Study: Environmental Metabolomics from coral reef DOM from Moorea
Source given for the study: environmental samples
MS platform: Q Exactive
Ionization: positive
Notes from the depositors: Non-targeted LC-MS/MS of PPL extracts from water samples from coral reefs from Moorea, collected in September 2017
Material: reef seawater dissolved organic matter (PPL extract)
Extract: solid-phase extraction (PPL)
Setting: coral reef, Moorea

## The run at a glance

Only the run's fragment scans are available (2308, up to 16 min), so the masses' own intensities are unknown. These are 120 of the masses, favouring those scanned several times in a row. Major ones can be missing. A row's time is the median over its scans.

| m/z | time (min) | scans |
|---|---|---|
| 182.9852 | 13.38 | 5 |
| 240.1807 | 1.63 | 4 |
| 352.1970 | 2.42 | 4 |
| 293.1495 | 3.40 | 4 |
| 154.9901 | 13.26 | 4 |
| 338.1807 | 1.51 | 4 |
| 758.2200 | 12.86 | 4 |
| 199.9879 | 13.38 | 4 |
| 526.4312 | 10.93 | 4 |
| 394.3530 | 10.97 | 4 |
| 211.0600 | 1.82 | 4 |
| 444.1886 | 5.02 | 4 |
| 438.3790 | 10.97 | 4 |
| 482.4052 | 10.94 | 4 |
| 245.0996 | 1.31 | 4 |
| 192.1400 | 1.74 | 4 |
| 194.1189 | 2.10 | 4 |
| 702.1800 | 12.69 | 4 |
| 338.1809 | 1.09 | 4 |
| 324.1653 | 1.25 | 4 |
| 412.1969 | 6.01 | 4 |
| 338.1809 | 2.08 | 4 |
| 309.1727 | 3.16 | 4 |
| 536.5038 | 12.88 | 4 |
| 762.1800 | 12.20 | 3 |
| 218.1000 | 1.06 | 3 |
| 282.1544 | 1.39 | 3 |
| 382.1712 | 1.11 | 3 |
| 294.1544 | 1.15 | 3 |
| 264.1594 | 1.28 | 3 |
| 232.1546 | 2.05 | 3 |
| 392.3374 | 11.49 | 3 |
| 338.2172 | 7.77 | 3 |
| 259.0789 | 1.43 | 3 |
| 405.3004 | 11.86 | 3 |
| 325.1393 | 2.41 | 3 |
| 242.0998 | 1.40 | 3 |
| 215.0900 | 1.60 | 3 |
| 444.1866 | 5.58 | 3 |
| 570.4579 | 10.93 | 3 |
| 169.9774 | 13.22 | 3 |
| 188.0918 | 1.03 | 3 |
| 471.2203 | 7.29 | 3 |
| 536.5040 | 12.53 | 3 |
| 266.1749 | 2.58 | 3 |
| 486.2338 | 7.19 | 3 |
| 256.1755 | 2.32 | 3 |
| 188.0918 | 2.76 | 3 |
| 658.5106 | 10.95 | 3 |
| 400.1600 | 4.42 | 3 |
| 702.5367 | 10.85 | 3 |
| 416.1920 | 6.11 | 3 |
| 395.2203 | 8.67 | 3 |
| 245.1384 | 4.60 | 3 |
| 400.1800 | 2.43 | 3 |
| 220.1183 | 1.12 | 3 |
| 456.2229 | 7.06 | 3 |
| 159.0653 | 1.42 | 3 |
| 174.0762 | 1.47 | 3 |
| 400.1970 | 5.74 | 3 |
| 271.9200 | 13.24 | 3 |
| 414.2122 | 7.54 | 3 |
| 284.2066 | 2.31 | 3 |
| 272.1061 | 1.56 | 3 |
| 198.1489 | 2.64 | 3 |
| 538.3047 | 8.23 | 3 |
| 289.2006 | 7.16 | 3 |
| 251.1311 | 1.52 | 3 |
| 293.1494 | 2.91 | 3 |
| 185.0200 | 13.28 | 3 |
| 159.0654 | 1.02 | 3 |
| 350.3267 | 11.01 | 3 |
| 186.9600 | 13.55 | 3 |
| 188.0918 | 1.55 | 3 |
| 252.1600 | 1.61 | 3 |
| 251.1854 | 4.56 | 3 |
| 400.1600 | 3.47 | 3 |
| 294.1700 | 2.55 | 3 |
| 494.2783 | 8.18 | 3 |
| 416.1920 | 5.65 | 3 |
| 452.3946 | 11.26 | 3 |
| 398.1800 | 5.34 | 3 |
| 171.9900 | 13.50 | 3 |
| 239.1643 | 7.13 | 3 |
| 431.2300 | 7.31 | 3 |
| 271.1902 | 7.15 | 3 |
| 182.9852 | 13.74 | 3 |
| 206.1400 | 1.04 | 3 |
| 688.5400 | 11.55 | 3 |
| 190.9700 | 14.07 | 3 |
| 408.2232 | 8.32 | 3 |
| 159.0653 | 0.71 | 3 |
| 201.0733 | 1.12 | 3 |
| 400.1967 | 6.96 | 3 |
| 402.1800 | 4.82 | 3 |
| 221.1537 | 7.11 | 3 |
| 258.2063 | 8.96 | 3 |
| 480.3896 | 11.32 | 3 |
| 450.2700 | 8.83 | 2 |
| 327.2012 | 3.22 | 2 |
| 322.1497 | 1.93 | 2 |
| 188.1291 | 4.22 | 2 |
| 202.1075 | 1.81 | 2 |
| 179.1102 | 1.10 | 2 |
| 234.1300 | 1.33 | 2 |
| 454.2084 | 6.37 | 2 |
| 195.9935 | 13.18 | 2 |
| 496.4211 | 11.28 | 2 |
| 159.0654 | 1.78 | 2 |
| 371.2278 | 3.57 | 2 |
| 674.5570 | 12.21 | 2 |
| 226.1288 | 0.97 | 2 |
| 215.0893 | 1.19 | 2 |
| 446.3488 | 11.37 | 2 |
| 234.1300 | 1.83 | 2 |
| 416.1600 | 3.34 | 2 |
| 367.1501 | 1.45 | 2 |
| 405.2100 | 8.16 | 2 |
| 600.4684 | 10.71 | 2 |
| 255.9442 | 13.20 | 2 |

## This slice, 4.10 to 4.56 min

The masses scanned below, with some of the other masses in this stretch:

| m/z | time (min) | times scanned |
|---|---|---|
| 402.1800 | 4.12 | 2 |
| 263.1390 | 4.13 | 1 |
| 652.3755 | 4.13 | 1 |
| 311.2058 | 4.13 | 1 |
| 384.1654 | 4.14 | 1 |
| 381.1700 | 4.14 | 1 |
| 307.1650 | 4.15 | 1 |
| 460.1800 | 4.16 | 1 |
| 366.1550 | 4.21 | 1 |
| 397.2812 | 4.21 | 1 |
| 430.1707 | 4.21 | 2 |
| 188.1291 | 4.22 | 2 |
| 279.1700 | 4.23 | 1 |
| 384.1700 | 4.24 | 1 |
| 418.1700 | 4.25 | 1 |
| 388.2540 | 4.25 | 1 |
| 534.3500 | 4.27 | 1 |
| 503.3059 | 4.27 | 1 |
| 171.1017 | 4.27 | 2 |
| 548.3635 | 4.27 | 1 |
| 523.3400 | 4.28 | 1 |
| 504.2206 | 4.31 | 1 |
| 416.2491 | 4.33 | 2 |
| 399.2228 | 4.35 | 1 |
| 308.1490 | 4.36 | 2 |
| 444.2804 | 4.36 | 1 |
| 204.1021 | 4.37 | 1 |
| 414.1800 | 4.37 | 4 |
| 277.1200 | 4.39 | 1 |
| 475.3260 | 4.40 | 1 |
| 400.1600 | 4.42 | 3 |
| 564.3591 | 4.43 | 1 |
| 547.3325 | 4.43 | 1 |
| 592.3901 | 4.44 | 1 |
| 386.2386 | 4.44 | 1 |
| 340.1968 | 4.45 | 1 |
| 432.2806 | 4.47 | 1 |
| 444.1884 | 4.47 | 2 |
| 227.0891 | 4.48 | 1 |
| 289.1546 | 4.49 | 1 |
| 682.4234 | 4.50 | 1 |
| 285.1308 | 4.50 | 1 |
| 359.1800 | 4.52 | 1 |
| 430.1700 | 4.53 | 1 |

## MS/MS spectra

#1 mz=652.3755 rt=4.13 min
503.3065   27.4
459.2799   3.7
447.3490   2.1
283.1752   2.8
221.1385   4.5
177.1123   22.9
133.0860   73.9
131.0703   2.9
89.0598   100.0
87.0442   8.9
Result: C27H58NO16+; most likely C27H54O16 as [M+NH4]+. No structure assigned. Confidence 0.96.
Chance of each structure for C27H54O16 [M+NH4]+:
- OCCOCCOCCOCCOCCOCCOCCOCCOCCOCCOCCOC1OCC(O)C(O)C1O (in silico) 0.13
- OCCOCCOCCOCCOCCOCCOCCOCCOCCOCCOCCOC1OC(CO)C(O)C1O (in silico) 0.03
- COC(=O)C(O)C(O)COCCOCCOCCOCCOCCOCCOCCOCCOCCOCCOCCO (in silico) 0.03
- not listed 0.81
Fragment ions:
- m/z 87.0442 C4H7O2+
- m/z 89.0598 C4H9O2+
- m/z 133.0860 C6H13O3+
- m/z 177.1123 C8H17O4+
- m/z 221.1385 C10H21O5+
- m/z 503.3065 C22H47O12+

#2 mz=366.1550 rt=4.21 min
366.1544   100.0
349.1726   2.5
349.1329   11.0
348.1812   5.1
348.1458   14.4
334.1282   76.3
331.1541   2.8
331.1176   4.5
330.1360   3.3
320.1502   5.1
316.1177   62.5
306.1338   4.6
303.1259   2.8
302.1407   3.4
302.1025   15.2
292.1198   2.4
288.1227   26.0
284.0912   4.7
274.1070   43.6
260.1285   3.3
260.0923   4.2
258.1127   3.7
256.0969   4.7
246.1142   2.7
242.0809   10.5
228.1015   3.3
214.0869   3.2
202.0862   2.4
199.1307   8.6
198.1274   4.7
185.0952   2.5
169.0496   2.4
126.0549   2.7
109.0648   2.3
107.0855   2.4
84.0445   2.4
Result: Composition C18H24NO7+; not identified further. Confidence 1.00.
Fragment ions:
- m/z 198.1274 C14H16N+
- m/z 214.0869 C13H12NO2+
- m/z 228.1015 C14H14NO2+
- m/z 256.0969 C15H14NO3+
- m/z 258.1127 C15H16NO3+
- m/z 260.0923 C14H14NO4+
- m/z 260.1285 C15H18NO3+
- m/z 274.1070 C15H16NO4+ (loss of C3H8O3)
- m/z 284.0912 C16H14NO4+
- m/z 288.1227 C16H18NO4+ (loss of C2H6O3)
- m/z 302.1025 C16H16NO5+
- m/z 306.1338 C16H20NO5+ (loss of C2H4O2)
- m/z 316.1177 C17H18NO5+
- m/z 320.1502 C17H22NO5+ (loss of CH2O2)
- m/z 331.1176 C18H19O6+ (loss of H2O + NH3)
- m/z 334.1282 C17H20NO6+ (loss of CH4O)
- m/z 348.1458 C18H22NO6+ (loss of H2O)
- m/z 366.1544 C18H24NO7+ (precursor)

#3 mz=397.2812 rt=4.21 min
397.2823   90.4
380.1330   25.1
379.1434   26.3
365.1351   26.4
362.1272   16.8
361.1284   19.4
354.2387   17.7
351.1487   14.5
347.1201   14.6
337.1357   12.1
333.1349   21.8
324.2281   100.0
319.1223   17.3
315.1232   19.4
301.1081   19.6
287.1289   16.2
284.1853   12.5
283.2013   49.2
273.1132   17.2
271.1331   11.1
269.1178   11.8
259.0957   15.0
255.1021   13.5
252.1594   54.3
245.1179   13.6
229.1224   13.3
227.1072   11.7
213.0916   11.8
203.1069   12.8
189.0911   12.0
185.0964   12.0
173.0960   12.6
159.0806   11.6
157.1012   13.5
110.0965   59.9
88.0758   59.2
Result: Low-mass fragments fit 157.1012 C12H13+, 110.0965 C7H12N+, 88.0758 C4H10NO+. No formula scored well. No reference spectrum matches.

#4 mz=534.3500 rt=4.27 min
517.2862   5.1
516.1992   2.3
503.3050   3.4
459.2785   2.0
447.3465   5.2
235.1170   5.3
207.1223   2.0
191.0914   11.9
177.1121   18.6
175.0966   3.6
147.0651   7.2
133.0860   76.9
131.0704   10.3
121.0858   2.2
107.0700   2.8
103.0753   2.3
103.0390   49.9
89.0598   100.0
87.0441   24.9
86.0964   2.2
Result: C23H52NO12+; most likely C23H48O12 as [M+NH4]+. No structure assigned. Confidence 0.92.
Chance of each structure for C23H48O12 [M+NH4]+:
- COCCOCCOCCOCCOCCOCCOCCOCCOCCOCCOCCO 0.43
- CC(O)COCCOCCOCCOCCOCCOCCOCCOCCOCCOCCO 0.04
- not listed 0.53
Fragment ions:
- m/z 87.0441 C4H7O2+
- m/z 89.0598 C4H9O2+
- m/z 103.0390 C4H7O3+
- m/z 131.0704 C6H11O3+
- m/z 133.0860 C6H13O3+
- m/z 147.0651 C6H11O4+
- m/z 177.1121 C8H17O4+
- m/z 191.0914 C8H15O5+
- m/z 235.1170 C10H19O6+

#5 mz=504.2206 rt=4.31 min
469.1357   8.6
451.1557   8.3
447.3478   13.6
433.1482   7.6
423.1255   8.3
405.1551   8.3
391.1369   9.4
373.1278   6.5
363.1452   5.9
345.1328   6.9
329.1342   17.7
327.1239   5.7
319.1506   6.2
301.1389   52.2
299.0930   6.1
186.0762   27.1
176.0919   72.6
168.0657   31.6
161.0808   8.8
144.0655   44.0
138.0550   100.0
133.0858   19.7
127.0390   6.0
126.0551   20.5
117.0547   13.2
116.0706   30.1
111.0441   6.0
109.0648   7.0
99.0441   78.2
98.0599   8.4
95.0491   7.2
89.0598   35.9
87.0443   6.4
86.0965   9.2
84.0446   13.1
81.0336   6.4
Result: Composition C21H34N3O11+; not identified further. Confidence 0.97.
Fragment ions:
- m/z 81.0336 C5H5O+
- m/z 84.0446 C4H6NO+
- m/z 86.0965 C5H12N+
- m/z 87.0443 C4H7O2+
- m/z 89.0598 C4H9O2+
- m/z 95.0491 C6H7O+
- m/z 98.0599 C5H8NO+
- m/z 99.0441 C5H7O2+
- m/z 109.0648 C7H9O+
- m/z 111.0441 C6H7O2+
- m/z 116.0706 C5H10NO2+
- m/z 117.0547 C5H9O3+
- m/z 126.0551 C6H8NO2+
- m/z 127.0390 C6H7O3+
- m/z 133.0858 C6H13O3+
- m/z 138.0550 C7H8NO2+
- m/z 144.0655 C6H10NO3+
- m/z 161.0808 C7H13O4+
- m/z 168.0657 C8H10NO3+
- m/z 176.0919 C7H14NO4+
- m/z 186.0762 C8H12NO4+
- m/z 301.1389 C13H21N2O6+
- m/z 319.1506 C13H23N2O7+
- m/z 327.1239 C19H19O5+
- m/z 329.1342 C14H21N2O7+
- m/z 345.1328 C19H21O6+
- m/z 363.1452 C19H23O7+
- m/z 373.1278 C20H21O7+

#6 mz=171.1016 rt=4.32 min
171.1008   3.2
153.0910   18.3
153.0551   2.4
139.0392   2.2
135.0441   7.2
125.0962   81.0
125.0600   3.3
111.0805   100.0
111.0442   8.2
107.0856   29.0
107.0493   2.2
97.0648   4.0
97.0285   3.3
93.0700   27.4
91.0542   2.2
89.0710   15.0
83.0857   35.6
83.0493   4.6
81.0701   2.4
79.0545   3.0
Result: C9H15O3+; most likely C9H14O3 as [M+H]+. No structure assigned. Confidence 0.86.
Fragment ions:
- m/z 83.0493 C5H7O+ (loss of C4H8O2)
- m/z 83.0857 C6H11+ (loss of C3H4O3)
- m/z 93.0700 C7H9+ (loss of C2H6O3)
- m/z 97.0648 C6H9O+ (loss of C3H6O2)
- m/z 107.0856 C8H11+ (loss of CH2O2 + H2O)
- m/z 111.0442 C6H7O2+ (loss of C3H8O)
- m/z 111.0805 C7H11O+ (loss of C2H4O2)
- m/z 125.0962 C8H13O+ (loss of CH2O2)
- m/z 153.0910 C9H13O2+ (loss of H2O)
- m/z 171.1008 C9H15O3+ (precursor)

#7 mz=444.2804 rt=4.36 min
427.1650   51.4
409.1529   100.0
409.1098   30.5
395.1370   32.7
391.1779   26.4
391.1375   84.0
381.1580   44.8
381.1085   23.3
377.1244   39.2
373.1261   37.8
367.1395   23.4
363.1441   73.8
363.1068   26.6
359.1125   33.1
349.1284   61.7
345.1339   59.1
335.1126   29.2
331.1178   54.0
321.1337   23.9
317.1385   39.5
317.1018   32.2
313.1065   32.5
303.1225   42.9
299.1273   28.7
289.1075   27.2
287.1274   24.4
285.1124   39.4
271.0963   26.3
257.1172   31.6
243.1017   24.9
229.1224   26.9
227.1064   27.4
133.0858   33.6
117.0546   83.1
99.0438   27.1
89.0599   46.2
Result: Composition C19H42NO10+; not identified further. Some main peaks are unassigned, so the spectrum may be mixed.

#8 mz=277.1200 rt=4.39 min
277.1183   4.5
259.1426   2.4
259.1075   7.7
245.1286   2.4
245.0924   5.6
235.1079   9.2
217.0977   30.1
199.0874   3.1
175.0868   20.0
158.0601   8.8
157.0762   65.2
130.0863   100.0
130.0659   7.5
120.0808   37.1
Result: C14H17N2O4+; most likely C14H16N2O4 as [M+H]+. No structure assigned. Confidence 0.87.
Chance of each structure for C14H16N2O4 [M+H]+:
- COC(=O)C1CC2(O)c3ccccc3NC2N1C(C)=O 0.14
- COC(=O)C(Cc1c(O)[nH]c2ccccc12)NC(C)=O 0.05
- methyl 2-acetamido-3-(1-hydroxyindol-3-yl)propanoate, COC(=O)C(Cc1cn(O)c2ccccc12)NC(C)=O 0.04
- not listed 0.77
Fragment ions:
- m/z 120.0808 C8H10N+
- m/z 130.0659 C9H8N+
- m/z 130.0863 C6H12NO2+
- m/z 157.0762 C10H9N2+
- m/z 158.0601 C10H8NO+
- m/z 175.0868 C10H11N2O+
- m/z 217.0977 C12H13N2O2+ (loss of C2H4O2)
- m/z 235.1079 C12H15N2O3+ (loss of C2H2O)
- m/z 245.0924 C13H13N2O3+ (loss of CH4O)
- m/z 259.1075 C14H15N2O3+ (loss of H2O)
- m/z 277.1183 C14H17N2O4+ (precursor)

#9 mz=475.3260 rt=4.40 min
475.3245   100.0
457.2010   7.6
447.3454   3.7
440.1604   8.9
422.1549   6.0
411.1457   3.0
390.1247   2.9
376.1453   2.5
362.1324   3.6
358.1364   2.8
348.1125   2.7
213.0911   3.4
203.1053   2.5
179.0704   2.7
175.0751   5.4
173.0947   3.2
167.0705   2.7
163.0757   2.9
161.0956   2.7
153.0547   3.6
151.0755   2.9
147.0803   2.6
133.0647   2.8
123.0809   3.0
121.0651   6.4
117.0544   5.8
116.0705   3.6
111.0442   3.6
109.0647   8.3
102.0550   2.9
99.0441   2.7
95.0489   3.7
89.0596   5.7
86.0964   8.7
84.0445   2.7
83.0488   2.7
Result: Composition C24H44N4NaO4+; not identified further. This ion alone may not settle the call. Confidence 0.97.
Fragment ions:
- m/z 83.0488 C5H7O+
- m/z 84.0445 C4H6NO+
- m/z 86.0964 C5H12N+
- m/z 95.0489 C6H7O+
- m/z 99.0441 C5H7O2+
- m/z 102.0550 C4H8NO2+
- m/z 109.0647 C7H9O+
- m/z 111.0442 C6H7O2+
- m/z 116.0705 C5H10NO2+
- m/z 117.0544 C5H9O3+
- m/z 121.0651 C8H9O+
- m/z 123.0809 C8H11O+
- m/z 133.0647 C9H9O+
- m/z 147.0803 C10H11O+
- m/z 151.0755 C9H11O2+
- m/z 153.0547 C8H9O3+
- m/z 161.0956 C11H13O+
- m/z 163.0757 C10H11O2+
- m/z 167.0705 C9H11O3+
- m/z 175.0751 C11H11O2+
- m/z 179.0704 C10H11O3+
- m/z 213.0911 C14H13O2+
- m/z 475.3245 C24H44N4NaO4+ (precursor)

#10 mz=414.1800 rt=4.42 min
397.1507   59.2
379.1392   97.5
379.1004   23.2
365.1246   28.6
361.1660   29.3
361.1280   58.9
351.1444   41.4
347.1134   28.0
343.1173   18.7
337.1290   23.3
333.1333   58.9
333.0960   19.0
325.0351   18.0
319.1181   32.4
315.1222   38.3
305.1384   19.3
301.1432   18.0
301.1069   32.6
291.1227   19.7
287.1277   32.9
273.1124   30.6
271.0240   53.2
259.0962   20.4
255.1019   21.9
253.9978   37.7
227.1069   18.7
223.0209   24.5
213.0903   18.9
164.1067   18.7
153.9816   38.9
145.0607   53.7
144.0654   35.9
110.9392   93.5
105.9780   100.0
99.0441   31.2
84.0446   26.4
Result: Low-mass fragments fit 145.0607 C5H9N2O3+, 144.0654 C6H10NO3+, 99.0441 C5H7O2+, 84.0446 C4H6NO+. No formula scored well. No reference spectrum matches.

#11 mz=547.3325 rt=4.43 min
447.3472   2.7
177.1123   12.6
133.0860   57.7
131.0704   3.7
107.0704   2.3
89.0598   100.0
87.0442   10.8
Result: [M+H]+ of C24H50O13, probably dodecaethylene glycol, OCCOCCOCCOCCOCCOCCOCCOCCOCCOCCOCCOCCO. Confidence 0.84.
Chance of each structure for C24H50O13 [M+H]+:
- dodecaethylene glycol, OCCOCCOCCOCCOCCOCCOCCOCCOCCOCCOCCOCCO 0.84
- not listed 0.16
Fragment ions:
- m/z 87.0442 C4H7O2+
- m/z 89.0598 C4H9O2+ (piece *CCOCCO)
- m/z 133.0860 C6H13O3+ (piece *CCOCCOCCO)
- m/z 177.1123 C8H17O4+ (piece *CCOCCOCCOCCO)

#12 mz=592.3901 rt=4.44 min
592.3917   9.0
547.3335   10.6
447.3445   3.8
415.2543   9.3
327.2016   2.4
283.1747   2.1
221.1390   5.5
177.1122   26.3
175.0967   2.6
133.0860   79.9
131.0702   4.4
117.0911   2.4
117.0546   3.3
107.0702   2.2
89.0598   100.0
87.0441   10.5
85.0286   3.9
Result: C26H58NO13+; most likely C26H54O13 as [M+NH4]+. No structure assigned. Confidence 0.77. Class: Organooxygen compounds.
Chance of each structure for C26H54O13 [M+NH4]+:
- CCOCCOCCOCCOCCOCCOCCOCCOCCOCCOCCOCCOCCO 0.43
- OCCOCCOCCOCCOCCOCCCCOCCOCCOCCOCCOCCOCCO 0.05
- not listed 0.52
Fragment ions:
- m/z 87.0441 C4H7O2+
- m/z 89.0598 C4H9O2+
- m/z 131.0702 C6H11O3+
- m/z 133.0860 C6H13O3+
- m/z 177.1122 C8H17O4+
- m/z 221.1390 C10H21O5+
- m/z 415.2543 C18H39O10+
- m/z 547.3335 C24H51O13+ (loss of C2H7N)
- m/z 592.3917 C26H58NO13+ (precursor)

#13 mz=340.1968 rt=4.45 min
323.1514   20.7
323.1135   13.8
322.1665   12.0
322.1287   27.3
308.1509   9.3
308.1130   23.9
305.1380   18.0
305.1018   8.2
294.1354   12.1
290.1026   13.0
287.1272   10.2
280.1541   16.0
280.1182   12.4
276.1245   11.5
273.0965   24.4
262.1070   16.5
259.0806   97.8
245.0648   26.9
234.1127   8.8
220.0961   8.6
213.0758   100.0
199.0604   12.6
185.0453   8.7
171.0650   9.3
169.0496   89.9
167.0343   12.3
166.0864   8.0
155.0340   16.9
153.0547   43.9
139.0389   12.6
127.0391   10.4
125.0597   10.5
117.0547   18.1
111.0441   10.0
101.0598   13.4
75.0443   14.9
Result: Best ion formula, uncertain: C14H30NO8+. This scan alone may not settle the call. Some main peaks are unassigned, so the spectrum may be mixed.

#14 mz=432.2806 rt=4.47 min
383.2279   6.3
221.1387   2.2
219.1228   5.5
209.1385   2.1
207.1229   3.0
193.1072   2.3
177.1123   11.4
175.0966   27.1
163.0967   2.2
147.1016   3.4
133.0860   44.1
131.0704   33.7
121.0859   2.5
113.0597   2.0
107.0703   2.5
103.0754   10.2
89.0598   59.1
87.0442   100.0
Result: [M+NH4]+ of C18H38O10, probably Nonaethylene glycol, OCCOCCOCCOCCOCCOCCOCCOCCOCCO. Confidence 0.76.
Chance of each structure for C18H38O10 [M+NH4]+:
- Nonaethylene glycol, OCCOCCOCCOCCOCCOCCOCCOCCOCCO 0.76
- not listed 0.24
Fragment ions:
- m/z 87.0442 C4H7O2+
- m/z 89.0598 C4H9O2+ (piece *CCOCCO)
- m/z 103.0754 C5H11O2+
- m/z 131.0704 C6H11O3+
- m/z 133.0860 C6H13O3+ (piece *CCOCCOCCO)
- m/z 175.0966 C8H15O4+
- m/z 177.1123 C8H17O4+ (piece *CCOCCOCCOCCO)
- m/z 219.1228 C10H19O5+
- m/z 383.2279 C17H35O9+

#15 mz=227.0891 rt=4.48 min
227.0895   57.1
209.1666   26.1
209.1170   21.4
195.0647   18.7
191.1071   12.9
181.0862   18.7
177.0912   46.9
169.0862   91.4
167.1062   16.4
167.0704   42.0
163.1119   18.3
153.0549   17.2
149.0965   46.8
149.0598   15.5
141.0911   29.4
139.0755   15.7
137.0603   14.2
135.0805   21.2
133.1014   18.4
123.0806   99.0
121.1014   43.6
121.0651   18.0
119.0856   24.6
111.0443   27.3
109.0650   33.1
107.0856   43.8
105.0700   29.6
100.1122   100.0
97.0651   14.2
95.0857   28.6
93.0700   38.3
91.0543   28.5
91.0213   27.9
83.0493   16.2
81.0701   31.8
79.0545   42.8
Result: C9H16NaO5+; most likely C9H16O5 as [M+Na]+. No structure assigned. This ion alone may not settle the call. Confidence 0.89.
Fragment ions:
- m/z 79.0545 C6H7+
- m/z 81.0701 C6H9+
- m/z 83.0493 C5H7O+
- m/z 91.0543 C7H7+
- m/z 93.0700 C7H9+
- m/z 95.0857 C7H11+
- m/z 97.0651 C6H9O+
- m/z 105.0700 C8H9+
- m/z 107.0856 C8H11+
- m/z 109.0650 C7H9O+
- m/z 111.0443 C6H7O2+
- m/z 119.0856 C9H11+
- m/z 121.0651 C8H9O+
- m/z 123.0806 C8H11O+
- m/z 135.0805 C9H11O+
- m/z 137.0603 C8H9O2+
- m/z 139.0755 C8H11O2+
- m/z 141.0911 C8H13O2+ (loss of CH3NaO3)
- m/z 149.0598 C9H9O2+
- m/z 153.0549 C8H9O3+
- m/z 167.0704 C9H11O3+
- m/z 169.0862 C9H13O3+
- m/z 227.0895 C9H16NaO5+ (precursor)

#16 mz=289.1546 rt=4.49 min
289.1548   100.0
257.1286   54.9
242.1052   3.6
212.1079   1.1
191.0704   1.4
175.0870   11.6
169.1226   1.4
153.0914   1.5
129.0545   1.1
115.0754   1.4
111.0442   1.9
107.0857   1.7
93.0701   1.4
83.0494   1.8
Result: C16H21N2O3+; most likely C16H20N2O3 as [M+H]+. No structure assigned. This scan alone may not settle the call. Confidence 0.84.
Fragment ions:
- m/z 175.0870 C10H11N2O+
- m/z 257.1286 C15H17N2O2+ (loss of CH4O)
- m/z 289.1548 C16H21N2O3+ (precursor)

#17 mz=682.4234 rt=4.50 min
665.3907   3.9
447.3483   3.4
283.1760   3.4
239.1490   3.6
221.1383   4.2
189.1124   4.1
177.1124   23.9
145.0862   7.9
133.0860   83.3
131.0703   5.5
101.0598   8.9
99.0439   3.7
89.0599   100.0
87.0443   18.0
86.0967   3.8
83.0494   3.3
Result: C29H64NO16+; most likely C29H60O16 as [M+NH4]+. No structure assigned. Confidence 0.79.
Chance of each structure for C29H60O16 [M+NH4]+:
- OCCOCCOCCOCCOCCOCCOCCOCC(O)COCCOCCOCCOCCOCCOCCO (in silico) 0.09
- COC(O)COCCOCCOCCOCCOCCOCCOCCOCCOCCOCCOCCOCCOCCO 0.05
- OCCOCCOCCOCCOCCOCCOCC(O)CC(O)COCCOCCOCCOCCOCCOCCO (in silico) 0.03
- not listed 0.83
Fragment ions:
- m/z 87.0443 C4H7O2+
- m/z 89.0599 C4H9O2+
- m/z 101.0598 C5H9O2+
- m/z 131.0703 C6H11O3+
- m/z 133.0860 C6H13O3+
- m/z 145.0862 C7H13O3+
- m/z 177.1124 C8H17O4+
- m/z 189.1124 C9H17O4+
- m/z 221.1383 C10H21O5+

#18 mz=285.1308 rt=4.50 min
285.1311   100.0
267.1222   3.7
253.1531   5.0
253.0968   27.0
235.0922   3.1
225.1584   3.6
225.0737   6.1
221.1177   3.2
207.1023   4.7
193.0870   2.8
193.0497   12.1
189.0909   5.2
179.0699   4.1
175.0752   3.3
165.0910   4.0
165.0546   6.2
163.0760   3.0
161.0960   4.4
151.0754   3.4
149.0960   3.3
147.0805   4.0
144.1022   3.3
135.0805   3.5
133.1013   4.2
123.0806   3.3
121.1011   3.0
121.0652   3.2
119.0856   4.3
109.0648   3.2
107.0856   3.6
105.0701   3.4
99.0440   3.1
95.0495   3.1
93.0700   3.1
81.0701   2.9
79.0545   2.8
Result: C12H22NaO6+; most likely C12H22O6 as [M+Na]+. No structure assigned. This ion alone may not settle the call. Confidence 0.79.
Fragment ions:
- m/z 79.0545 C6H7+
- m/z 81.0701 C6H9+
- m/z 93.0700 C7H9+
- m/z 95.0495 C6H7O+
- m/z 99.0440 C5H7O2+
- m/z 105.0701 C8H9+
- m/z 107.0856 C8H11+
- m/z 109.0648 C7H9O+
- m/z 119.0856 C9H11+
- m/z 121.0652 C8H9O+
- m/z 121.1011 C9H13+
- m/z 123.0806 C8H11O+
- m/z 133.1013 C10H13+
- m/z 135.0805 C9H11O+
- m/z 147.0805 C10H11O+
- m/z 149.0960 C10H13O+
- m/z 151.0754 C9H11O2+
- m/z 161.0960 C11H13O+
- m/z 163.0760 C10H11O2+
- m/z 165.0546 C9H9O3+
- m/z 165.0910 C10H13O2+
- m/z 175.0752 C11H11O2+
- m/z 179.0699 C10H11O3+
- m/z 189.0909 C12H13O2+
- m/z 193.0870 C11H13O3+
- m/z 207.1023 C12H15O3+
- m/z 225.0737 C9H14NaO5+ (loss of C3H8O)
- m/z 285.1311 C12H22NaO6+ (precursor)

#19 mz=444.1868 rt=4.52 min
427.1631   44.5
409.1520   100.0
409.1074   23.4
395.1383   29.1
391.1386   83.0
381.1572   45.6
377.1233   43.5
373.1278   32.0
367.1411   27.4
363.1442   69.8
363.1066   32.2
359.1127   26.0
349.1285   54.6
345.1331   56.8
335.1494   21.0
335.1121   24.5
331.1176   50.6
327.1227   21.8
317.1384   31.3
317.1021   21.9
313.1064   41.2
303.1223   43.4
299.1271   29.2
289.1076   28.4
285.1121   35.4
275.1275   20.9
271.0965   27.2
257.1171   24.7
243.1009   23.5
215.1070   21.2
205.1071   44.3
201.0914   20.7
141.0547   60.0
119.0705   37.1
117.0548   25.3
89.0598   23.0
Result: Composition C20H30NO10+; not identified further. Confidence 0.97.
Fragment ions:
- m/z 89.0598 C4H9O2+
- m/z 117.0548 C5H9O3+
- m/z 119.0705 C5H11O3+
- m/z 141.0547 C7H9O3+
- m/z 201.0914 C13H13O2+
- m/z 205.1071 C9H17O5+
- m/z 215.1070 C14H15O2+
- m/z 243.1009 C15H15O3+
- m/z 275.1275 C16H19O4+
- m/z 285.1121 C17H17O4+
- m/z 299.1271 C18H19O4+
- m/z 303.1223 C17H19O5+
- m/z 313.1064 C18H17O5+
- m/z 317.1021 C17H17O6+
- m/z 317.1384 C18H21O5+
- m/z 327.1227 C19H19O5+
- m/z 331.1176 C18H19O6+
- m/z 335.1121 C17H19O7+
- m/z 335.1494 C18H23O6+
- m/z 345.1331 C19H21O6+
- m/z 349.1285 C18H21O7+
- m/z 359.1127 C19H19O7+
- m/z 363.1066 C18H19O8+
- m/z 363.1442 C19H23O7+
- m/z 373.1278 C20H21O7+
- m/z 377.1233 C19H21O8+
- m/z 391.1386 C20H23O8+ (loss of 2 H2O + NH3)

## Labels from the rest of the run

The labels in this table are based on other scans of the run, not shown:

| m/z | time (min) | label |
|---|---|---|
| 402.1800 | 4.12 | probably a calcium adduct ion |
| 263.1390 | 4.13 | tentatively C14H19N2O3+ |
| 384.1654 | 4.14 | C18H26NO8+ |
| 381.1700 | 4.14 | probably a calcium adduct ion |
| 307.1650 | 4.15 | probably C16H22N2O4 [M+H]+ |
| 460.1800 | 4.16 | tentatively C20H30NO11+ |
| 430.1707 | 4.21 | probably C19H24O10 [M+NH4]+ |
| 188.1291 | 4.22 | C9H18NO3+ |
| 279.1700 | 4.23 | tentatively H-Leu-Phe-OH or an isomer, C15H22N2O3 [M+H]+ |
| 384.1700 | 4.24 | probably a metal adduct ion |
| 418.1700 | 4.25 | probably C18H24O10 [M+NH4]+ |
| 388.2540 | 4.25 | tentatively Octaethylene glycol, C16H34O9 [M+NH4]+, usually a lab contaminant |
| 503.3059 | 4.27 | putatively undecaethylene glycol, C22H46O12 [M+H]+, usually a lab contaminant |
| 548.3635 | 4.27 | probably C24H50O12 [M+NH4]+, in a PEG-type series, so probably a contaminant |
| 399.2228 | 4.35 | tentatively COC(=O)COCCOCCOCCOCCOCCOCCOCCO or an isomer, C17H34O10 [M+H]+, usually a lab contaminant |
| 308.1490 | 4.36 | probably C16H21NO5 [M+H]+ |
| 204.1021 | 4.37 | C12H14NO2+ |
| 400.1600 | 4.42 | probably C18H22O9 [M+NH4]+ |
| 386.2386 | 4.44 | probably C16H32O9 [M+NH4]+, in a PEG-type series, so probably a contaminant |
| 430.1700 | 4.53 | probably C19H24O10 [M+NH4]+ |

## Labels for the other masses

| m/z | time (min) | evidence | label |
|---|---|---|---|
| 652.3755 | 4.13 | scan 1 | probably C27H54O16 [M+NH4]+ |
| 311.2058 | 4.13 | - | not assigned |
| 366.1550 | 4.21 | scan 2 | C18H24NO7+ |
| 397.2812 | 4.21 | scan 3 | not assigned |
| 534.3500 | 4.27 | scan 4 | probably C23H48O12 [M+NH4]+ |
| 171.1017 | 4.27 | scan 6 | probably C9H14O3 [M+H]+ |
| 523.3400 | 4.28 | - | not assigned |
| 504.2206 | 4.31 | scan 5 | C21H34N3O11+ |
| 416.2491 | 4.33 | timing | probably [M+NH4]+ of the molecule that gives 399.2228 (tentatively COC(=O)COCCOCCOCCOCCOCCOCCOCCO or an isomer), usually a lab contaminant |
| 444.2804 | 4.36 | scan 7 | probably C19H42NO10+ (the spectrum may be mixed), in a PEG-type series, so probably a contaminant |
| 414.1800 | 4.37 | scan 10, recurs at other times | not assigned (perhaps background, or a peak's tail) |
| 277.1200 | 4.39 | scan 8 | probably C14H16N2O4 [M+H]+ |
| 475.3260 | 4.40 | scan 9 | probably C24H44N4NaO4+ |
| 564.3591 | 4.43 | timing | probably [M+NH4]+ of the molecule that gives 547.3325 (likely dodecaethylene glycol), usually a lab contaminant |
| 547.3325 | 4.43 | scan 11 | likely dodecaethylene glycol, C24H50O13 [M+H]+, usually a lab contaminant |
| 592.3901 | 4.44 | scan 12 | probably C26H54O13 [M+NH4]+, in a PEG-type series, so probably a contaminant |
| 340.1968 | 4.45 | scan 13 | tentatively C14H30NO8+ (the spectrum may be mixed) |
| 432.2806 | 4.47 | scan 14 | likely Nonaethylene glycol, C18H38O10 [M+NH4]+, usually a lab contaminant |
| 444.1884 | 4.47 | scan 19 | C20H30NO10+ |
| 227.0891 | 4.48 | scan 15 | probably C9H16O5 [M+Na]+ |
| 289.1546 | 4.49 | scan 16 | probably C16H20N2O3 [M+H]+ |
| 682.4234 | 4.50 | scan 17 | probably C29H60O16 [M+NH4]+ |
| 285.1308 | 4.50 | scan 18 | probably C12H22O6 [M+Na]+ |
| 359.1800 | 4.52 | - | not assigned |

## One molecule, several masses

- At 4.35 min, 2 masses probably come from one molecule, tentatively COC(=O)COCCOCCOCCOCCOCCOCCOCCO or an isomer (C17H34O10), usually a lab contaminant: 399.2228 [M+H]+ and 416.2491 [M+NH4]+.
- At 4.43 min, 2 masses probably come from one molecule, likely dodecaethylene glycol (C24H50O13), usually a lab contaminant: 547.3325 [M+H]+ and 564.3591 [M+NH4]+.